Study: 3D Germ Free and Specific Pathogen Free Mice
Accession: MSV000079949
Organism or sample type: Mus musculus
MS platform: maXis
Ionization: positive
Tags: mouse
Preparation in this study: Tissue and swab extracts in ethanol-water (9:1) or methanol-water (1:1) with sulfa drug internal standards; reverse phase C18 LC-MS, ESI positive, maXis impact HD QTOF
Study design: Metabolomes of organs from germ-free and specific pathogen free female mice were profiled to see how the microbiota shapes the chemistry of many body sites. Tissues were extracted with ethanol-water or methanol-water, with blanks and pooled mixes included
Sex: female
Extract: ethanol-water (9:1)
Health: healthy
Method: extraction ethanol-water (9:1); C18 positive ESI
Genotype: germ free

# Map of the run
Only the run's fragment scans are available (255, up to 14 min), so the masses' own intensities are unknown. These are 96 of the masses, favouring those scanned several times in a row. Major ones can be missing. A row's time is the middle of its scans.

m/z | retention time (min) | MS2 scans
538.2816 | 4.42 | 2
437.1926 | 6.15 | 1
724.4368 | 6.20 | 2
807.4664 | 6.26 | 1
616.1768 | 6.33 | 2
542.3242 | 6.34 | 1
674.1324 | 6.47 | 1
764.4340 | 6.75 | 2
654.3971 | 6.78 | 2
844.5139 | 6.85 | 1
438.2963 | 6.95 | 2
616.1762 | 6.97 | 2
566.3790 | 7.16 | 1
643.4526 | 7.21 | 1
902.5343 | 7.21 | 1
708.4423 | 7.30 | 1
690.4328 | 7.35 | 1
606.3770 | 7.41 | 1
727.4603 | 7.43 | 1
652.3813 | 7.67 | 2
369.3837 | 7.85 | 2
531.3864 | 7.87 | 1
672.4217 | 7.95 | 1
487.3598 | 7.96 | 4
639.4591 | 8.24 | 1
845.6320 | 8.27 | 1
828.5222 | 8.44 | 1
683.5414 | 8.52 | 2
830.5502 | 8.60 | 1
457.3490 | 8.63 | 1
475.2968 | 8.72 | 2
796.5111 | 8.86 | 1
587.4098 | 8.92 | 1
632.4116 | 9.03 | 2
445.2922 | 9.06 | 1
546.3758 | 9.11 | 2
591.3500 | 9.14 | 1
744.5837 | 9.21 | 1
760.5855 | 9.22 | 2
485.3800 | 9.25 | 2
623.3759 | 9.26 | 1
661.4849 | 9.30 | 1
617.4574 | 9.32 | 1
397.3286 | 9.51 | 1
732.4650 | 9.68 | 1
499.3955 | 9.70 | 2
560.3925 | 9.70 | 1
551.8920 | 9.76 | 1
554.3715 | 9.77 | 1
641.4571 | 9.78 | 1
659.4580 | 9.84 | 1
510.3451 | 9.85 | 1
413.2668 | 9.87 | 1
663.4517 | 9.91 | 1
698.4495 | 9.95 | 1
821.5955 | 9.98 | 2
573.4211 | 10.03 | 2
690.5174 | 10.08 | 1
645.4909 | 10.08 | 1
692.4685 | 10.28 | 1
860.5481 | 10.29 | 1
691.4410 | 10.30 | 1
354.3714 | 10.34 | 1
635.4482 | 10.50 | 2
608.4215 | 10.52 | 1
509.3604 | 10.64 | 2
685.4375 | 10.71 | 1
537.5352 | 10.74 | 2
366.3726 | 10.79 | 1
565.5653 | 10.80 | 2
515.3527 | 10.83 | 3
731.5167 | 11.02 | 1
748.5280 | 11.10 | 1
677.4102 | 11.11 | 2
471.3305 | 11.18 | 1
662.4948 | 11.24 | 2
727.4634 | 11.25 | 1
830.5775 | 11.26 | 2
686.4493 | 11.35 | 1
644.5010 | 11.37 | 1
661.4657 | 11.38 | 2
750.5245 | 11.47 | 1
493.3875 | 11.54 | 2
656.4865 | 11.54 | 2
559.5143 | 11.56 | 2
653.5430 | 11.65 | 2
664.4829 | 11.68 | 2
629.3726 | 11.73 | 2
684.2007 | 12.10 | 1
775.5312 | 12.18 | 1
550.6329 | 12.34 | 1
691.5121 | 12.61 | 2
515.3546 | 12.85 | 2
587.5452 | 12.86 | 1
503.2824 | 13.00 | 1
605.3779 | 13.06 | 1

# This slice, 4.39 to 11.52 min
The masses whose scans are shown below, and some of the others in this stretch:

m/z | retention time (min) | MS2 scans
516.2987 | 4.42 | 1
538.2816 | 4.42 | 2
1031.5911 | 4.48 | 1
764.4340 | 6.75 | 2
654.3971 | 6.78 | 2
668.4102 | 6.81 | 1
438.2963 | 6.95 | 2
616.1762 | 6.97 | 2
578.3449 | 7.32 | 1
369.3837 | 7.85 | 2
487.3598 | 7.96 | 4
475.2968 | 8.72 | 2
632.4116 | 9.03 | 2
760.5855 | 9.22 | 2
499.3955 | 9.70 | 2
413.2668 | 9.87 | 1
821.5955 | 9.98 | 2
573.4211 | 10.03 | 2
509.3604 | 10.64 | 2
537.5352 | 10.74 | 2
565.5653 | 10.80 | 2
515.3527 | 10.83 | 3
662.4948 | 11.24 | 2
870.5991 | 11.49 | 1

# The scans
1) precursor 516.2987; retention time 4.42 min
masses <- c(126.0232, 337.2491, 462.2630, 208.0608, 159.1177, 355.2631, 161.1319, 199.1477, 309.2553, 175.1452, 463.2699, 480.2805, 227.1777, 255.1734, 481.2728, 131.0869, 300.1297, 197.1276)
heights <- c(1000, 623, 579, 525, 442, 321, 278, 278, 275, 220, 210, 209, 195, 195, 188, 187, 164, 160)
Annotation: Ion C26H46NO7S+, likely [M+H]+ of C26H45NO7S; structure open.

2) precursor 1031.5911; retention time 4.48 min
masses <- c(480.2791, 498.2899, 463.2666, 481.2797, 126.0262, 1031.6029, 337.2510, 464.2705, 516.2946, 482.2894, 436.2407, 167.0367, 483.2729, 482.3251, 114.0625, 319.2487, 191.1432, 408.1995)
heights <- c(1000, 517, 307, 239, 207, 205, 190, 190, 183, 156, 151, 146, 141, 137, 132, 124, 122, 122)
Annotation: Appears at about the same time as scan 1, and together they fit one molecule, C26H45NO7S, as [M+H]+ there and [2M+H]+ here. That would make the ion C52H91N2O14S2+.
Assigned peaks:
- m/z 167.0367 C5H11O4S+
- m/z 191.1432 C13H19O+
- m/z 482.3251 C30H44NO4+
- m/z 1031.6029 C52H91N2O14S2+ (precursor)

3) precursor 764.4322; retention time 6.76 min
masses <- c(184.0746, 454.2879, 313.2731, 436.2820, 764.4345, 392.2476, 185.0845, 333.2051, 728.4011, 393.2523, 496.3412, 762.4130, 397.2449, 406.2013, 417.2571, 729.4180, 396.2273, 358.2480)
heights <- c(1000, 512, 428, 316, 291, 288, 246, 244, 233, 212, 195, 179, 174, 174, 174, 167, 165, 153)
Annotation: Not annotated.

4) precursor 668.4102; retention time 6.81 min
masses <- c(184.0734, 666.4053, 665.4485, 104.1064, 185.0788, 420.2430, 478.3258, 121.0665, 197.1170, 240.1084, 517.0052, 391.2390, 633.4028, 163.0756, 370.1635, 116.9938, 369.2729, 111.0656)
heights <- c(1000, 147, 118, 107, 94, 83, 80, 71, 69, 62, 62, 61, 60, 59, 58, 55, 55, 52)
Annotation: By mass alone: 111.0656 C4H7N4+, 104.1064 C5H14NO+.

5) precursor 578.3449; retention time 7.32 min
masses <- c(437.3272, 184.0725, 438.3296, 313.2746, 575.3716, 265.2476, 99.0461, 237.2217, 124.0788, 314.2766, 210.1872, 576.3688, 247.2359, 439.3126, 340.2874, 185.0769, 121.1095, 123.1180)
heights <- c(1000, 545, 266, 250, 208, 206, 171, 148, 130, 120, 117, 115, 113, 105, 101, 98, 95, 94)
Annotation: The ion is C28H53NO9P+. Estimated probability 0.92.
Assigned peaks:
- m/z 184.0725 C5H15NO4P+
- m/z 237.2217 C16H29O+
- m/z 313.2746 C19H37O3+
- m/z 437.3272 C26H45O5+

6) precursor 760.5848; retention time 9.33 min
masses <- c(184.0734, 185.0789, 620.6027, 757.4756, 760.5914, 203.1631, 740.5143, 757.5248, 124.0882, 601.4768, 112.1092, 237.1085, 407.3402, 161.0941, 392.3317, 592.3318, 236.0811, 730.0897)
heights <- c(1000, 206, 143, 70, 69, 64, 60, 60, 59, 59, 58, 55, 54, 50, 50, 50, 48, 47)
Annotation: [M+H]+ of PC 34:1, C42H82NO8P (rule-based lipid annotation). Sum composition; the individual chains are not resolved.
Assigned peaks:
- m/z 184.0734 C5H15NO4P+
- m/z 203.1631 C11H23O3+
- m/z 392.3317 C28H42N+

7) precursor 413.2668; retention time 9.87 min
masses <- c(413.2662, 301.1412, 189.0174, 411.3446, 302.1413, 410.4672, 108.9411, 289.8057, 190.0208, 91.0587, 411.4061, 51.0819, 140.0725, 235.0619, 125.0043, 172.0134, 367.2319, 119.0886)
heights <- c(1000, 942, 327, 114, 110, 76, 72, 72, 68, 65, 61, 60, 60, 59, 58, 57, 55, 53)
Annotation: Ion C24H38NaO4+, likely [M+Na]+ of C24H38O4; structure open. Estimated probability 0.90.
Chance of each structure for C24H38O4 [M+Na]+:
- Dioctyl Phthalate, CCCCCCCCOC(=O)c1ccccc1C(=O)OCCCCCCCC: 0.25
- Diisooctyl phthalate, CC(C)CCCCCOC(=O)c1ccccc1C(=O)OCCCCCC(C)C: 0.08
- CCCCCCC(C)OC(=O)c1ccccc1C(=O)OC(C)CCCCCC: 0.05
- something else: 0.62
Assigned peaks:
- m/z 301.1412 C16H22NaO4+
- m/z 413.2662 C24H38NaO4+ (precursor)

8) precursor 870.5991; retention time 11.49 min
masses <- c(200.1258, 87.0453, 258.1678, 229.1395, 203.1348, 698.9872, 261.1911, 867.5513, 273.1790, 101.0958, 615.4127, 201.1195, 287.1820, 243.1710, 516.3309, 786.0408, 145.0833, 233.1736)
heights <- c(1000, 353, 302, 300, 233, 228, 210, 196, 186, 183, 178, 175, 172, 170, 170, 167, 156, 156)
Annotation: No confident match or formula.

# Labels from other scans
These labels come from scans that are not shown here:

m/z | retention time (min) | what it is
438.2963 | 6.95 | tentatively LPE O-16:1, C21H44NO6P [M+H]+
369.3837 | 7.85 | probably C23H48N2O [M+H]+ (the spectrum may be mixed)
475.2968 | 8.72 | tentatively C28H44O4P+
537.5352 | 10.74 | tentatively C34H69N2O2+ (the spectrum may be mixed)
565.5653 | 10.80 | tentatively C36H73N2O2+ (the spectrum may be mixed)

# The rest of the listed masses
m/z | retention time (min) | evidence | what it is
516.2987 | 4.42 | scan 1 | probably C26H45NO7S [M+H]+
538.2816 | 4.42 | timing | probably [M+Na]+ of the molecule that gives 516.2987 (C26H45NO7S)
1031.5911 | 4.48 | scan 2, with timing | probably [2M+H]+ of the molecule that gives 516.2987 (C26H45NO7S)
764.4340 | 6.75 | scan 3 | unknown
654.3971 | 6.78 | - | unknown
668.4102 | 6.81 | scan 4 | unknown
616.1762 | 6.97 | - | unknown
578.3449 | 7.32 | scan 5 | C28H53NO9P+
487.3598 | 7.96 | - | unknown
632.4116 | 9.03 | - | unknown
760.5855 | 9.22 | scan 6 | PC 34:1, C42H82NO8P [M+H]+
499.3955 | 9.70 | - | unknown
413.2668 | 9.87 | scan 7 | probably C24H38O4 [M+Na]+
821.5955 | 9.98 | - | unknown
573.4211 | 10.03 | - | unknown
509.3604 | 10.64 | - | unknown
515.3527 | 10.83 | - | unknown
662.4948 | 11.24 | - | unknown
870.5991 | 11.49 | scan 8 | unknown

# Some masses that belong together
- At 4.42 min, 3 masses probably come from one molecule, C26H45NO7S: 516.2987 [M+H]+, 538.2816 [M+Na]+ and 1031.5911 [2M+H]+.